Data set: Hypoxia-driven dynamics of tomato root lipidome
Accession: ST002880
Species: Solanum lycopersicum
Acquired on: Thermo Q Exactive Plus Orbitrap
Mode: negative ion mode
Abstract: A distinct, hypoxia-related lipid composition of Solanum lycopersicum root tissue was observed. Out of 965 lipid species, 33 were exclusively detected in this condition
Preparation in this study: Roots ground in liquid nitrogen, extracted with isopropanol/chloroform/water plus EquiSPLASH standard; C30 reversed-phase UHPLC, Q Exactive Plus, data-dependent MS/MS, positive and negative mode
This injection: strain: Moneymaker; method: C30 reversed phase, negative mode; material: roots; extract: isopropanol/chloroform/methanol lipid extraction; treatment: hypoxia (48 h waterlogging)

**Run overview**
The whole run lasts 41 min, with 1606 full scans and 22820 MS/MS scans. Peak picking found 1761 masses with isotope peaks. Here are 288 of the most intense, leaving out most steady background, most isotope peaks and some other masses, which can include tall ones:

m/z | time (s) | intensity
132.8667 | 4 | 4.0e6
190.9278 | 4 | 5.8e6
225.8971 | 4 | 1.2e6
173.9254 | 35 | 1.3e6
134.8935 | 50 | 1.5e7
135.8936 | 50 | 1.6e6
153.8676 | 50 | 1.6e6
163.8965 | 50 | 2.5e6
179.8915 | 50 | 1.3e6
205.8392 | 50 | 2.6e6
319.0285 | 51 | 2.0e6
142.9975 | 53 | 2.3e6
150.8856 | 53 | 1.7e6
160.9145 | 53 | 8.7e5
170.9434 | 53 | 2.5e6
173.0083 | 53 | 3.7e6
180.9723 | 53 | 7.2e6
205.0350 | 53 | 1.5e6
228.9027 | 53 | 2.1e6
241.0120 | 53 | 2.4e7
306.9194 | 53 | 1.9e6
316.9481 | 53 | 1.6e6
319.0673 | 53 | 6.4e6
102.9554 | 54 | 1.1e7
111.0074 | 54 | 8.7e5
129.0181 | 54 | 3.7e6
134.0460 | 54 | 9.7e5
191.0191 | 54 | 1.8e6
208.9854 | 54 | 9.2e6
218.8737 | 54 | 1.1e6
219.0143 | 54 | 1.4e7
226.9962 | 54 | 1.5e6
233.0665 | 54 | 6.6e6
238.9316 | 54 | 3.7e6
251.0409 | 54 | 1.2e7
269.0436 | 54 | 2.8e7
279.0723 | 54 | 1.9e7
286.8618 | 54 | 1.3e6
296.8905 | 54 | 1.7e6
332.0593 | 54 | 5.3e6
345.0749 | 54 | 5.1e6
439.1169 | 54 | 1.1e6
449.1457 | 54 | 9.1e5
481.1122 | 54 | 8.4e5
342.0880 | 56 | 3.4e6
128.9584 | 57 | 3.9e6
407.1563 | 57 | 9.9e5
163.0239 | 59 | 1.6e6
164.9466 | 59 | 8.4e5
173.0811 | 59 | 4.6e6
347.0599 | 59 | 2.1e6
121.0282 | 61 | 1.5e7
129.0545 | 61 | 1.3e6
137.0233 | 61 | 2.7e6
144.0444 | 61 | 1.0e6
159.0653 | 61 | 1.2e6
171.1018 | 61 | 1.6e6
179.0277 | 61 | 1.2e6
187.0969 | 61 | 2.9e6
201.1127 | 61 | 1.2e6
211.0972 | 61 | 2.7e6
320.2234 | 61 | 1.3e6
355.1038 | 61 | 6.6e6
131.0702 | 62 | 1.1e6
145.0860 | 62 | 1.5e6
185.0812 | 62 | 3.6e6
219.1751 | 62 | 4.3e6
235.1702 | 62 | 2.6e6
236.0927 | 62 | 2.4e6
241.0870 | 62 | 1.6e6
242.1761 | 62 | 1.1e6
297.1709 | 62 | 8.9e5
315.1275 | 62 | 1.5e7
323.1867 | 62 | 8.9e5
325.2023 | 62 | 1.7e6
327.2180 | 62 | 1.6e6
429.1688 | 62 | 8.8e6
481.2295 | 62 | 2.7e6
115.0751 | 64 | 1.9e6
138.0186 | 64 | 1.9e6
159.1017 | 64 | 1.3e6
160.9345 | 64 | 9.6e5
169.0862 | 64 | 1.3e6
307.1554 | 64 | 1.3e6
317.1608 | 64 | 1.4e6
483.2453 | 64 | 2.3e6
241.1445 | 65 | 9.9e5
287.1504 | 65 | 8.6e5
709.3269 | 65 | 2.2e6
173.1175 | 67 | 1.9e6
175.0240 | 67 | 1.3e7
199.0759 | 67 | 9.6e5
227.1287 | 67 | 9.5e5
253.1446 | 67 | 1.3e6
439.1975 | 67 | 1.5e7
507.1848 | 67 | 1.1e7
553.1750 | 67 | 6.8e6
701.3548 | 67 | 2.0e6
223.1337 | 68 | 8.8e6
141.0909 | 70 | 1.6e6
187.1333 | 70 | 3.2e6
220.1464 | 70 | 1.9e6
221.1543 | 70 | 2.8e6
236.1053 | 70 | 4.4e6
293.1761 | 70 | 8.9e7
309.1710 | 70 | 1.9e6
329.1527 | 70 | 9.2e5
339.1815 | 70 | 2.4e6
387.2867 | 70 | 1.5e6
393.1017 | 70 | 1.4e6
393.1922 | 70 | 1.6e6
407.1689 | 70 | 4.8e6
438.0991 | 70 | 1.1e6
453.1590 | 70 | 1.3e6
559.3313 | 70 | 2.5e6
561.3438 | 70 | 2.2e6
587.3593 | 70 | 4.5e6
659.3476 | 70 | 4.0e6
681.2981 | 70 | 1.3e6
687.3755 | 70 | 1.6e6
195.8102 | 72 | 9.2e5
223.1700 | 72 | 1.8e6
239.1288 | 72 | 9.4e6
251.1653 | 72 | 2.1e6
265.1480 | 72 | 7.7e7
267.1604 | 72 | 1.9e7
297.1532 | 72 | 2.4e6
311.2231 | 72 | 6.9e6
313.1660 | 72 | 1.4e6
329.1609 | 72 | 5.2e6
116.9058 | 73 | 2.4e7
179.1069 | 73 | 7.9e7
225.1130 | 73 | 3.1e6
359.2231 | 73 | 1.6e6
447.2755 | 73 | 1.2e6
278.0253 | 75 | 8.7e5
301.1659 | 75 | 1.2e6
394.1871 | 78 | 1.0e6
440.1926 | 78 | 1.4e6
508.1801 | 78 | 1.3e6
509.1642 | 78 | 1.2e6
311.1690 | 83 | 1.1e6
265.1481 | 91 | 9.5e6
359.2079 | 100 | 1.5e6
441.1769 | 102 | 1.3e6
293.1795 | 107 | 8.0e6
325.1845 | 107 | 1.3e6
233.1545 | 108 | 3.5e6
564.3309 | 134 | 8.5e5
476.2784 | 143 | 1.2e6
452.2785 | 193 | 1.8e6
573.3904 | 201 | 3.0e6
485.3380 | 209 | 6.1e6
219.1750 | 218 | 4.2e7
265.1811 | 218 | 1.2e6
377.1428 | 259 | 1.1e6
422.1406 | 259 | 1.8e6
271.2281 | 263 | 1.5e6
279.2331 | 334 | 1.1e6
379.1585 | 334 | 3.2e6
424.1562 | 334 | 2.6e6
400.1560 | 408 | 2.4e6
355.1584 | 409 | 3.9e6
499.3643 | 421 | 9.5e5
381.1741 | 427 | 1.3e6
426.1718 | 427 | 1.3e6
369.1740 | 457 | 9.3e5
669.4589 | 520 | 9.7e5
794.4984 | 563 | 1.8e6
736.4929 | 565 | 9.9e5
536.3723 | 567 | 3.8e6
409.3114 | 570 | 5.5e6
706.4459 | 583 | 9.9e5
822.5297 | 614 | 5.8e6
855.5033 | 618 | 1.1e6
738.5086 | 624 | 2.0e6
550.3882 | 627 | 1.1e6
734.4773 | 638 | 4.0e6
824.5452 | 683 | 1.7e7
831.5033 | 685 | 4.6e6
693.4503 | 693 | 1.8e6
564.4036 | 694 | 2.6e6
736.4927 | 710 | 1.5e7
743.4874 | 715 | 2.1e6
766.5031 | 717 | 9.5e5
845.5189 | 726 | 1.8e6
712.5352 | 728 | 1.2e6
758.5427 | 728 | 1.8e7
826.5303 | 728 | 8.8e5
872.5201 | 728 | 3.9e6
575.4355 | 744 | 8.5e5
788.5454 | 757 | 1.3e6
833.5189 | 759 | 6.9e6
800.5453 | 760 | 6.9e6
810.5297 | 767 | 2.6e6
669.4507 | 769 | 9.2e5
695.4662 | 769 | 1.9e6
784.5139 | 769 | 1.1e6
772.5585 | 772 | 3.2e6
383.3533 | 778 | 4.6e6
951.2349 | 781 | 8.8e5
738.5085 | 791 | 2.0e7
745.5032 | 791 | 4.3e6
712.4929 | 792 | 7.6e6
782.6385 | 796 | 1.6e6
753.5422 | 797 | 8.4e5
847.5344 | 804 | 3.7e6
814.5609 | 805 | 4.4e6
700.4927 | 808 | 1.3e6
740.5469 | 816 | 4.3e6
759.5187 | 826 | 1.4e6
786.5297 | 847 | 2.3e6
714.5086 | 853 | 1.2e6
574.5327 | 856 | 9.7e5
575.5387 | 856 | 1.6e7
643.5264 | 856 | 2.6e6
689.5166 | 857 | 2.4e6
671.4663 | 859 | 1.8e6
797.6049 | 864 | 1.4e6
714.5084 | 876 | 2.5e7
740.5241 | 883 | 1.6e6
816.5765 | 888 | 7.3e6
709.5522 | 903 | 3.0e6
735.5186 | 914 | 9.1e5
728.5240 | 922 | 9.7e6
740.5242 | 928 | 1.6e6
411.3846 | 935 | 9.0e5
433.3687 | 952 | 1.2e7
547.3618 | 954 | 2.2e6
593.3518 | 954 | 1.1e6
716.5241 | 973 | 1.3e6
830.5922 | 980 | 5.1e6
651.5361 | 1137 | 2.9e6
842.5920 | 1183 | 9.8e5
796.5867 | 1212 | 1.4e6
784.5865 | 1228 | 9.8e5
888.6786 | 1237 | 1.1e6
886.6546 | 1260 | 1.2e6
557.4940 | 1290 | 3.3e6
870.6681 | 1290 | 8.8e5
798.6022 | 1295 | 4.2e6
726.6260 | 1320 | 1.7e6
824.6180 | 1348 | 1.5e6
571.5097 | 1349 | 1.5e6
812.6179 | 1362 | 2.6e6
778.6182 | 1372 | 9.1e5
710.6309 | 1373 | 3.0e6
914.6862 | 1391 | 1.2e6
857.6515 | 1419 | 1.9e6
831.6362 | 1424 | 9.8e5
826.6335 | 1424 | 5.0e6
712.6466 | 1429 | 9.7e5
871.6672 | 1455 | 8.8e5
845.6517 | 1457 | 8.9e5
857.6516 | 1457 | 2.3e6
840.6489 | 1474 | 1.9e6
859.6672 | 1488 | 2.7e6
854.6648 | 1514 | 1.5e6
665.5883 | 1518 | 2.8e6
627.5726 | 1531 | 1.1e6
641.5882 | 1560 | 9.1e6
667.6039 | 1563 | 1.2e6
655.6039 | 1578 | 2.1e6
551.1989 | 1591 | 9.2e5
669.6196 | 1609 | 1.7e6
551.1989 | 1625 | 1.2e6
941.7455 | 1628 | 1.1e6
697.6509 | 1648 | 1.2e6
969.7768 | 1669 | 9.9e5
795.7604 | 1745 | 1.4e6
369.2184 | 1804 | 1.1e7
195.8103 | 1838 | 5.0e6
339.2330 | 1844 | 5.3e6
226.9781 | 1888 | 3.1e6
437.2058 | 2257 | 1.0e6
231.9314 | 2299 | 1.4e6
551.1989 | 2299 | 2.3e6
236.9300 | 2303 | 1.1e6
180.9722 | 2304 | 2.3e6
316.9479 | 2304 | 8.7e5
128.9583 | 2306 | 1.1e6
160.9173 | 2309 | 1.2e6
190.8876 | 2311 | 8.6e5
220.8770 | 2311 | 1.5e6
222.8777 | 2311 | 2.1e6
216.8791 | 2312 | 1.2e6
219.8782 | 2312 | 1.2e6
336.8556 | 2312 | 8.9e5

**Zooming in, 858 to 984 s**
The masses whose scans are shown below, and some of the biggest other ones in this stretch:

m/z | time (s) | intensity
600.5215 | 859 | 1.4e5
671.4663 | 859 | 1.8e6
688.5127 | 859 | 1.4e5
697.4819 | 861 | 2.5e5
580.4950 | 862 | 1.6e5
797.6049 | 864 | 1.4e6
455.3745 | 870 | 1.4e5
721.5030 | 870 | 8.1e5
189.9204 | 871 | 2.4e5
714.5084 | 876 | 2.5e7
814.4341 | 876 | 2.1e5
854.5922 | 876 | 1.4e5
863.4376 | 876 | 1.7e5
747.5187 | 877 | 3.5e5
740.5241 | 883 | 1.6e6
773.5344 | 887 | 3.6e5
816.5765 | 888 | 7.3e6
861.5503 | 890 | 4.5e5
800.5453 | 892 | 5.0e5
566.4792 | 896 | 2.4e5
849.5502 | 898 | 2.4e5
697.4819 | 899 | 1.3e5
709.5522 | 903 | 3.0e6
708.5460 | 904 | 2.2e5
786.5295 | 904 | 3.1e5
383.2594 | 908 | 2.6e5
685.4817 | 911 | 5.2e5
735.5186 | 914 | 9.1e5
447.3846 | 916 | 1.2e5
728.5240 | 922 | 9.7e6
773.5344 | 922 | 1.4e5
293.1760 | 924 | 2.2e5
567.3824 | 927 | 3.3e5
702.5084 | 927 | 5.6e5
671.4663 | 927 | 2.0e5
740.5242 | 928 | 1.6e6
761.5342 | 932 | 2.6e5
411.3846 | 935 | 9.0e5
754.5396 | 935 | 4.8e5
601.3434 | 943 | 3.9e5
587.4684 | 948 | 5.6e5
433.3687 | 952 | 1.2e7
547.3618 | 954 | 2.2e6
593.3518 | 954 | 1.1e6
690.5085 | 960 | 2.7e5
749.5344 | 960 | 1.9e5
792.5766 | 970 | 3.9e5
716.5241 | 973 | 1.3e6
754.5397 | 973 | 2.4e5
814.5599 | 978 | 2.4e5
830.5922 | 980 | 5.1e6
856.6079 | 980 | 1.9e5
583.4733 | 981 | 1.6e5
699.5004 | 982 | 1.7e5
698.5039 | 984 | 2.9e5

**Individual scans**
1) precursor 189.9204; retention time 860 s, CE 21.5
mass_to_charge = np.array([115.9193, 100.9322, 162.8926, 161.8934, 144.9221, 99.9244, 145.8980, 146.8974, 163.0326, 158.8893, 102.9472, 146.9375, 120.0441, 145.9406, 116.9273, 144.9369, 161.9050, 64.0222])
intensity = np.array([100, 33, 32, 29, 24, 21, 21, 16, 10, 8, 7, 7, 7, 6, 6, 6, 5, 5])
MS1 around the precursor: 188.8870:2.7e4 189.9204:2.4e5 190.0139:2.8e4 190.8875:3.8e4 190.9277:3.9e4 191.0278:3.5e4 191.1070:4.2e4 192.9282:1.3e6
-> Reads as inorganic or metal-containing ion.

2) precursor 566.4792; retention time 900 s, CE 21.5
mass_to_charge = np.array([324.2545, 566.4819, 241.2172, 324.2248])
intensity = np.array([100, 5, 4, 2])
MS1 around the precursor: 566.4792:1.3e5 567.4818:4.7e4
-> Ion C34H64NO5-, likely [M-H]- of C34H65NO5; structure open.
Peak formulas, by exact mass: 324.2545 C19H34NO3- | 566.4819 C34H64NO5- precursor
Possible structures for C34H65NO5 [M-H]- (probability): CC(C)CCCCCCCCCCCC(=O)OC(CCCCCCCCCCCC(C)C)CC(=O)NCC(=O)O, p=0.46 | NAGly 15:0/17:0, CCCCCCCCCCCCCCC(=O)OC(CCCCCCCC)CCCCCCCC(=O)NCC(=O)O, p=0.08 | something else, p=0.46

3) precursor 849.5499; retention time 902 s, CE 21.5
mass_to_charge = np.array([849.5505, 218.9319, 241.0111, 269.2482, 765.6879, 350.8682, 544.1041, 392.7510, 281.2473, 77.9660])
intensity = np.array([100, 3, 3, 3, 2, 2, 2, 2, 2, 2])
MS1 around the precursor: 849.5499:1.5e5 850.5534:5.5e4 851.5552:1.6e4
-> Fragments are those of a phosphatidylinositol. Mass fits PI 17:0_18:1, C44H83O13P, as [M-H]-.
Peak formulas, by exact mass: 241.0111 C6H10O8P- | 269.2482 C17H33O2- | 849.5505 C44H82O13P- precursor

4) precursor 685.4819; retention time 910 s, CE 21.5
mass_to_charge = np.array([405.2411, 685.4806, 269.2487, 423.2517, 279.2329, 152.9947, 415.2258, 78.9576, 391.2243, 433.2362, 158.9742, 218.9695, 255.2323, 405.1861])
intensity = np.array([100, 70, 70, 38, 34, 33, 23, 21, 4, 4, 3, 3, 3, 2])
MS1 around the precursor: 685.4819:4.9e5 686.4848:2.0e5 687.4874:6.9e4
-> PA 17:0_18:2, C38H71O8P, [M-H]-; phosphatidic acid by its class-specific fragments.
Peak formulas, by exact mass: 269.2487 C17H33O2- | 279.2329 C18H31O2- | 391.2243 C19H36O6P- | 405.2411 C20H38O6P- | 415.2258 C21H36O6P- | 423.2517 C20H40O7P- | 685.4806 C38H70O8P- precursor

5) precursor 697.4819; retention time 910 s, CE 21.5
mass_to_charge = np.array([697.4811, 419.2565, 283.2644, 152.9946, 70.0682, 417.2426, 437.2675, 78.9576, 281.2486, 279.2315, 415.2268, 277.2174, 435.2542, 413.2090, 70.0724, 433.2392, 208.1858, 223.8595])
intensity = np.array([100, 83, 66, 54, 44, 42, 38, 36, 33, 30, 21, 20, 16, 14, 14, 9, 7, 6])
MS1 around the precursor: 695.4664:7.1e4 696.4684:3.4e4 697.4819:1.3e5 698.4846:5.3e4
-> Fragments are those of a phosphatidic acid. Mass fits PA 36:3, C39H71O8P, as [M-H]-.
Peak formulas, by exact mass: 277.2174 C18H29O2- | 281.2486 C18H33O2- | 283.2644 C18H35O2- | 413.2090 C21H34O6P- | 419.2565 C21H40O6P- | 437.2675 C21H42O7P- | 697.4811 C39H70O8P- precursor

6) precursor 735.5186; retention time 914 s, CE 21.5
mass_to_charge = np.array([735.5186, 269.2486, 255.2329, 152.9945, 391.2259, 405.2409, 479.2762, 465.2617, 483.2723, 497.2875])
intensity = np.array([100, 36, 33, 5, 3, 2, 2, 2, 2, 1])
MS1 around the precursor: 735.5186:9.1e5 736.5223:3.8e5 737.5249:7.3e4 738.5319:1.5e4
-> The fragments point to phosphatidylglycerol (or its isomer BMP): PG 16:0_17:0, C39H77O10P, [M-H]-.
Peak formulas, by exact mass: 255.2329 C16H31O2- | 269.2486 C17H33O2- | 391.2259 C19H36O6P- | 405.2409 C20H38O6P- | 465.2617 C22H42O8P- | 483.2723 C22H44O9P- | 735.5186 C39H76O10P- precursor

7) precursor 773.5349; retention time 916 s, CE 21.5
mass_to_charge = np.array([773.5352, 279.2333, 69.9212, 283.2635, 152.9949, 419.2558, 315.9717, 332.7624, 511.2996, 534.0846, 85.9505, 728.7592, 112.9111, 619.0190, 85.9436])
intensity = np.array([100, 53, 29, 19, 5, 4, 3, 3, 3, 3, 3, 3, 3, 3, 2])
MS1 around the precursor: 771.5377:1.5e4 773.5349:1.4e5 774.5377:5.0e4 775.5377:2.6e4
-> phosphatidylglycerol (or its isomer BMP); PG 18:0_18:2; C42H79O10P; [M-H]-. Chain lengths come from the fragments; sn-positions and double-bond positions are open.
Peak formulas, by exact mass: 152.9949 C3H6O5P- | 279.2333 C18H31O2- | 283.2635 C18H35O2- | 419.2558 C21H40O6P- | 773.5352 C42H78O10P- precursor

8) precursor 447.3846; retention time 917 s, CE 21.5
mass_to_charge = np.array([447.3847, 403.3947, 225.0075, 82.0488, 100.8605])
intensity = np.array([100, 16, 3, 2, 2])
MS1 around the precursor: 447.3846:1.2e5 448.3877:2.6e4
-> Composition C29H51O3-; not identified further.
Peak formulas, by exact mass: 403.3947 C28H51O- | 447.3847 C29H51O3- precursor

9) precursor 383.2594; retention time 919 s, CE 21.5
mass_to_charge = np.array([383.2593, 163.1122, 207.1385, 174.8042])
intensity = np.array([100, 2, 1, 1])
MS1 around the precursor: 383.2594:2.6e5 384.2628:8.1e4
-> Composition C25H35O3-; not identified further.
Peak formulas, by exact mass: 163.1122 C11H15O- | 207.1385 C13H19O2- | 383.2593 C25H35O3- precursor

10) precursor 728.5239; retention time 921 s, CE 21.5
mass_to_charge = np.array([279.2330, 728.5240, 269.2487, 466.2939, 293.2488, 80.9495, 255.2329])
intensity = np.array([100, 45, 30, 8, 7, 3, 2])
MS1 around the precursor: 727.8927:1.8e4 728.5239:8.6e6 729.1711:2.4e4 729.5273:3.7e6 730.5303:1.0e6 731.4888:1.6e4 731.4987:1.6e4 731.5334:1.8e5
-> Lipid: PE 17:0_18:2 (C40H76NO8P, [M-H]-).
Peak formulas, by exact mass: 269.2487 C17H33O2- | 279.2330 C18H31O2- | 293.2488 C19H33O2- | 466.2939 C22H45NO7P- | 728.5240 C40H75NO8P- precursor

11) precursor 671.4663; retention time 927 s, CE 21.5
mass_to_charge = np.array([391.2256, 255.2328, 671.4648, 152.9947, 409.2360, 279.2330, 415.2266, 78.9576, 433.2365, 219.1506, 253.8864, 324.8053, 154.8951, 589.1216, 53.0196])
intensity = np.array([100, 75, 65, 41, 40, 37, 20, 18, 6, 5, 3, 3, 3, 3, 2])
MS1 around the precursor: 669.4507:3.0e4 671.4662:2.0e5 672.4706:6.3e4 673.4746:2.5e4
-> The fragments point to phosphatidic acid: PA 16:0_18:2, C37H69O8P, [M-H]-. Double-bond positions are not determined.
Peak formulas, by exact mass: 255.2328 C16H31O2- | 279.2330 C18H31O2- | 391.2256 C19H36O6P- | 409.2360 C19H38O7P- | 415.2266 C21H36O6P- | 433.2365 C21H38O7P- | 671.4648 C37H68O8P- precursor

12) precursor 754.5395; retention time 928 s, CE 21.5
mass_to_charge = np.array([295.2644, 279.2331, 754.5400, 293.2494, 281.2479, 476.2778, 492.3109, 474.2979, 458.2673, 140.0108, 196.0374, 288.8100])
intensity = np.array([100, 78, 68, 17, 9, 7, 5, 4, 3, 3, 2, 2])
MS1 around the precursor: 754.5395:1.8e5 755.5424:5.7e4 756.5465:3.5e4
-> Lipid: PE 18:2_19:1 (C42H78NO8P, [M-H]-).
Peak formulas, by exact mass: 279.2331 C18H31O2- | 281.2479 C18H33O2- | 293.2494 C19H33O2- | 295.2644 C19H35O2- | 476.2778 C23H43NO7P- | 492.3109 C24H47NO7P- | 754.5400 C42H77NO8P- precursor

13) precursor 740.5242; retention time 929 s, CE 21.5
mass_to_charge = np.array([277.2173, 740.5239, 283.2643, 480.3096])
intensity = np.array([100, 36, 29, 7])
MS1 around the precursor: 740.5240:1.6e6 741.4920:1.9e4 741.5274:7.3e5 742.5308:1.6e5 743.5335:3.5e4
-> phosphatidylethanolamine; PE 18:0_18:3; C41H76NO8P; [M-H]-. Chain lengths come from the fragments; sn-positions and double-bond positions are open.
Peak formulas, by exact mass: 277.2173 C18H29O2- | 283.2643 C18H35O2- | 480.3096 C23H47NO7P- | 740.5239 C41H75NO8P- precursor

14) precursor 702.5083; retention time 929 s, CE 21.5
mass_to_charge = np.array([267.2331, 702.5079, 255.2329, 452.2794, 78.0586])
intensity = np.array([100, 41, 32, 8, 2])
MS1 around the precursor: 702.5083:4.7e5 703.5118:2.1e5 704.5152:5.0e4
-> Level 3: PE 16:0_17:1 | C38H74NO8P | [M-H]-.
Peak formulas, by exact mass: 255.2329 C16H31O2- | 267.2331 C17H31O2- | 452.2794 C21H43NO7P- | 702.5079 C38H73NO8P- precursor

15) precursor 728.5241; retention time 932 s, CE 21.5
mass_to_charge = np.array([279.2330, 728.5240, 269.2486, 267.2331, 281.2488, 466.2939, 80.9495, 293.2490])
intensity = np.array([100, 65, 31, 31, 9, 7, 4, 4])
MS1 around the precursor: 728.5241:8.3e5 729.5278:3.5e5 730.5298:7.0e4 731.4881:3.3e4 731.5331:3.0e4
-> Level 3: PE 17:0_18:2 | C40H76NO8P | [M-H]-.
Peak formulas, by exact mass: 267.2331 C17H31O2- | 269.2486 C17H33O2- | 279.2330 C18H31O2- | 281.2488 C18H33O2- | 466.2939 C22H45NO7P- | 728.5240 C40H75NO8P- precursor

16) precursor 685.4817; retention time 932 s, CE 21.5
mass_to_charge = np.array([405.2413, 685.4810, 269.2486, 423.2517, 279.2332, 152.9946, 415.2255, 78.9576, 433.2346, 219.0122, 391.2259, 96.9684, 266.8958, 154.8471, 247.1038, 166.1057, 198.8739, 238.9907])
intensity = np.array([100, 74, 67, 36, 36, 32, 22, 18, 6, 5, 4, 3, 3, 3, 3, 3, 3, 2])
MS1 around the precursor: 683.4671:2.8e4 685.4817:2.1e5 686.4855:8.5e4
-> Level 3: PA 17:0_18:2 | C38H71O8P | [M-H]-.
Peak formulas, by exact mass: 269.2486 C17H33O2- | 279.2332 C18H31O2- | 405.2413 C20H38O6P- | 415.2255 C21H36O6P- | 423.2517 C20H40O7P- | 685.4810 C38H70O8P- precursor

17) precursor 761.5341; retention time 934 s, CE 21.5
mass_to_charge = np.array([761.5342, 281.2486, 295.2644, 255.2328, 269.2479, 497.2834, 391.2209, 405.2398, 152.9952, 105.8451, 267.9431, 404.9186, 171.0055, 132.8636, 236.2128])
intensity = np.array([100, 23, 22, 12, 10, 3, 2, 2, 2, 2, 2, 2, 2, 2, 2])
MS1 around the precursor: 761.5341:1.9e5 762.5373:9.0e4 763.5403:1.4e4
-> phosphatidylglycerol (or its isomer BMP); PG 35:1; C41H79O10P; [M-H]-.
Peak formulas, by exact mass: 152.9952 C3H6O5P- | 171.0055 C3H8O6P- | 255.2328 C16H31O2- | 269.2479 C17H33O2- | 281.2486 C18H33O2- | 295.2644 C19H35O2- | 761.5342 C41H78O10P- precursor

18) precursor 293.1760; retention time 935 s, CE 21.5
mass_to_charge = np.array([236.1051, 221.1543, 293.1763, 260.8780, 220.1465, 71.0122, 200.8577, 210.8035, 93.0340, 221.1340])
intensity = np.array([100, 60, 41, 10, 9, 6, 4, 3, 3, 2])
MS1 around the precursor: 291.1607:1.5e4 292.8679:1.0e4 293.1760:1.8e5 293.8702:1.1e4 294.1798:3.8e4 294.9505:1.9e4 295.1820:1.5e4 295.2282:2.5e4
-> Ion C17H25O4-, likely [M-H]- of C17H26O4; structure open.
Peak formulas, by exact mass: 221.1543 C14H21O2- | 236.1051 C13H16O4-• | 293.1763 C17H25O4- precursor
Possible structures for C17H26O4 [M-H]- (probability): CC(C)(C)C1=CC(O)(CCC(=O)O)C=C(C(C)(C)C)C1=O, p=0.37 | CCOC(=O)C1=CC(O)(C(C)(C)C)C(=O)C(C(C)(C)C)=C1, p=0.04 | (3,5-ditert-butyl-4-hydroxyphenyl) 3-hydroxypropanoate, CC(C)(C)c1cc(OC(=O)CCO)cc(C(C)(C)C)c1O, p=0.04 | something else, p=0.55

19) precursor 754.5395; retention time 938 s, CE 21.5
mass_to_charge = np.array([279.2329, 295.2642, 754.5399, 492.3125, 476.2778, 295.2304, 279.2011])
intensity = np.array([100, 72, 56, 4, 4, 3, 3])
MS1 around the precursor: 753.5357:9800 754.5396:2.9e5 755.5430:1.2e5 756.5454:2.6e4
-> phosphatidylethanolamine; PE 18:2_19:1; C42H78NO8P; [M-H]-.
Peak formulas, by exact mass: 279.2329 C18H31O2- | 295.2642 C19H35O2- | 754.5399 C42H77NO8P- precursor

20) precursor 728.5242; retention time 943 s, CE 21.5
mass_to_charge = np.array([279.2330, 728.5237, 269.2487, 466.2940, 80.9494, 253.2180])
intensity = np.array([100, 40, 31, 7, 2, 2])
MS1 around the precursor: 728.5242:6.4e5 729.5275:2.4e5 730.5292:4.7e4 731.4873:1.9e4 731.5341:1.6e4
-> phosphatidylethanolamine; PE 17:0_18:2; C40H76NO8P; [M-H]-.
Peak formulas, by exact mass: 269.2487 C17H33O2- | 279.2330 C18H31O2- | 466.2940 C22H45NO7P- | 728.5237 C40H75NO8P- precursor

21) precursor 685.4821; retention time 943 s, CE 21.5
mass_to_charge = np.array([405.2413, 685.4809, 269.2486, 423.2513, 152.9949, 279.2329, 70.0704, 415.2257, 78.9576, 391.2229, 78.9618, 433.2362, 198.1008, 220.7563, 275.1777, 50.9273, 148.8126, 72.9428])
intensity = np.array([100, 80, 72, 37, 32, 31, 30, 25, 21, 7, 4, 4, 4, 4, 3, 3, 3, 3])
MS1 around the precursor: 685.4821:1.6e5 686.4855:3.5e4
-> Level 3: PA 17:0_18:2 | C38H71O8P | [M-H]-.
Peak formulas, by exact mass: 152.9949 C3H6O5P- | 269.2486 C17H33O2- | 279.2329 C18H31O2- | 405.2413 C20H38O6P- | 415.2257 C21H36O6P- | 423.2513 C20H40O7P- | 433.2362 C21H38O7P- | 685.4809 C38H70O8P- precursor

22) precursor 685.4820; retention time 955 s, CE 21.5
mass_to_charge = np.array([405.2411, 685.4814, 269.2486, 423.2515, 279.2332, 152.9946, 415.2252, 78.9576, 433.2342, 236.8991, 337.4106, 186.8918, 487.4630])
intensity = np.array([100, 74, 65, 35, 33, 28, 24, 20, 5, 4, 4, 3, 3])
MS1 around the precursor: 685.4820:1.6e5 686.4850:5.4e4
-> Fragments are those of a phosphatidic acid. Mass fits PA 17:0_18:2, C38H71O8P, as [M-H]-.
Peak formulas, by exact mass: 269.2486 C17H33O2- | 279.2332 C18H31O2- | 405.2411 C20H38O6P- | 415.2252 C21H36O6P- | 423.2515 C20H40O7P- | 685.4814 C38H70O8P- precursor

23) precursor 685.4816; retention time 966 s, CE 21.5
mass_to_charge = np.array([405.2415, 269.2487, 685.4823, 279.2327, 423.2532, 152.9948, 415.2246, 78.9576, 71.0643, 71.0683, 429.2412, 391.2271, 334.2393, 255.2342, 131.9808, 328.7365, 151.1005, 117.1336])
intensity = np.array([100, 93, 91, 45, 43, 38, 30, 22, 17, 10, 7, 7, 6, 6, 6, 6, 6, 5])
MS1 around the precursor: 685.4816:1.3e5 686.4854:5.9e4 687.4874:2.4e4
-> The fragments point to phosphatidic acid: PA 17:0_18:2, C38H71O8P, [M-H]-.
Peak formulas, by exact mass: 269.2487 C17H33O2- | 279.2327 C18H31O2- | 405.2415 C20H38O6P- | 415.2246 C21H36O6P- | 429.2412 C22H38O6P- | 685.4823 C38H70O8P- precursor

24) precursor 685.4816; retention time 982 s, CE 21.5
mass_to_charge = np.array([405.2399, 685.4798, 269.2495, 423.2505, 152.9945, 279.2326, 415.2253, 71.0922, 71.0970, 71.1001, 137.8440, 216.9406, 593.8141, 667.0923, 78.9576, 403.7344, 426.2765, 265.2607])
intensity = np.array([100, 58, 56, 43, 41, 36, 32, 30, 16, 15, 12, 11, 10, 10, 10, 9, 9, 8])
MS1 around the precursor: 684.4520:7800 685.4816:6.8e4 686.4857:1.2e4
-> Fragments are those of a phosphatidic acid. Mass fits PA 17:0_18:2, C38H71O8P, as [M-H]-.
Peak formulas, by exact mass: 269.2495 C17H33O2- | 279.2326 C18H31O2- | 405.2399 C20H38O6P- | 415.2253 C21H36O6P- | 423.2505 C20H40O7P- | 685.4798 C38H70O8P- precursor

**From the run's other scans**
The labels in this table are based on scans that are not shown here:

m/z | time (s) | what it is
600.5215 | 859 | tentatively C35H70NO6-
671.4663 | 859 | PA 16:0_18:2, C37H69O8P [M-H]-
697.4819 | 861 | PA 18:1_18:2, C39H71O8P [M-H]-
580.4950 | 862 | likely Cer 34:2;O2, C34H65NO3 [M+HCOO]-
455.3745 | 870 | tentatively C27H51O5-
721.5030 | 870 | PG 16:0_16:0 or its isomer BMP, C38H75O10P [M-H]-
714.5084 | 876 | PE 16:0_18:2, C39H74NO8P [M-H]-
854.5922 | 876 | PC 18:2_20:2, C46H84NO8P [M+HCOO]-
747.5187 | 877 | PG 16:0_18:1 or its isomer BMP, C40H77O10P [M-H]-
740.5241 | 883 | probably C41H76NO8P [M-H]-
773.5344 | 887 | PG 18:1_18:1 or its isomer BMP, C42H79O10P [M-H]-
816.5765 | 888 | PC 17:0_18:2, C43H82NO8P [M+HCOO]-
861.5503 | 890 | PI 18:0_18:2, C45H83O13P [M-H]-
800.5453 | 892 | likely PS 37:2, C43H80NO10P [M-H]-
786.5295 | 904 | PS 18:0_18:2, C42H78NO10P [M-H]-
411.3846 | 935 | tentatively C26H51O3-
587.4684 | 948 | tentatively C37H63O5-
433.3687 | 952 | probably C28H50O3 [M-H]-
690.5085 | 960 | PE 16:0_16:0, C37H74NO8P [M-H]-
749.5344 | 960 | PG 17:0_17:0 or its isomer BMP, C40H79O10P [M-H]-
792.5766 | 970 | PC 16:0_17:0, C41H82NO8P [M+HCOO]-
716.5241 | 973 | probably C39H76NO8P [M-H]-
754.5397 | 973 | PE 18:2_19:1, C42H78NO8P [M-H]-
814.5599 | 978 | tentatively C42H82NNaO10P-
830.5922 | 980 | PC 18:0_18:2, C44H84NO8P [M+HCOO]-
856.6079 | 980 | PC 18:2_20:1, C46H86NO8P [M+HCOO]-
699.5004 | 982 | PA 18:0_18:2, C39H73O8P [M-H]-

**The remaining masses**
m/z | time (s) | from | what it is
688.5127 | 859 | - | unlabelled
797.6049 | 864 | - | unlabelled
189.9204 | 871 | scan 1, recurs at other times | probably an inorganic or metal-containing ion (perhaps background, or a peak's tail)
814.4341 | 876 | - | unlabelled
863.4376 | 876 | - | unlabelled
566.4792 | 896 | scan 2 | probably C34H65NO5 [M-H]-
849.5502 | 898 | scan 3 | PI 17:0_18:1, C44H83O13P [M-H]-
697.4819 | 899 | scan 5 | PA 36:3, C39H71O8P [M-H]-
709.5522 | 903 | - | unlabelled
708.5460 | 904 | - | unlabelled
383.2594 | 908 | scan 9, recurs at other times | C25H35O3- (perhaps background, or a peak's tail)
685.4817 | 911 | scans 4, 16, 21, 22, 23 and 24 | PA 17:0_18:2, C38H71O8P [M-H]-
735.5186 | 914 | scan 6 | PG 16:0_17:0 or its isomer BMP, C39H77O10P [M-H]-
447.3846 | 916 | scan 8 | C29H51O3-
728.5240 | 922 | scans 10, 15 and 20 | PE 17:0_18:2, C40H76NO8P [M-H]-
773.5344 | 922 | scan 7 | PG 18:0_18:2 or its isomer BMP, C42H79O10P [M-H]-
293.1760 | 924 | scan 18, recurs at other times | probably C17H26O4 [M-H]- (perhaps background, or a peak's tail)
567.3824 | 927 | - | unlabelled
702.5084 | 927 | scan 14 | PE 16:0_17:1, C38H74NO8P [M-H]-
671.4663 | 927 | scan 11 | PA 16:0_18:2, C37H69O8P [M-H]-
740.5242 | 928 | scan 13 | PE 18:0_18:3, C41H76NO8P [M-H]-
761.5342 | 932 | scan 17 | PG 35:1 or its isomer BMP, C41H79O10P [M-H]-
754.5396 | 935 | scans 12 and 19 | PE 18:2_19:1, C42H78NO8P [M-H]-
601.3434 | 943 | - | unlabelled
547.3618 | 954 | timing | probably [M+CF3COO]- of the molecule that gives 433.3687 (C28H50O3)
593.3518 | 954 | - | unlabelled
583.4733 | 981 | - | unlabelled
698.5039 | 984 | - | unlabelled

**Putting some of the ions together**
- At 952 s, 2 masses probably come from one molecule, C28H50O3: 433.3687 [M-H]- and 547.3618 [M+CF3COO]-.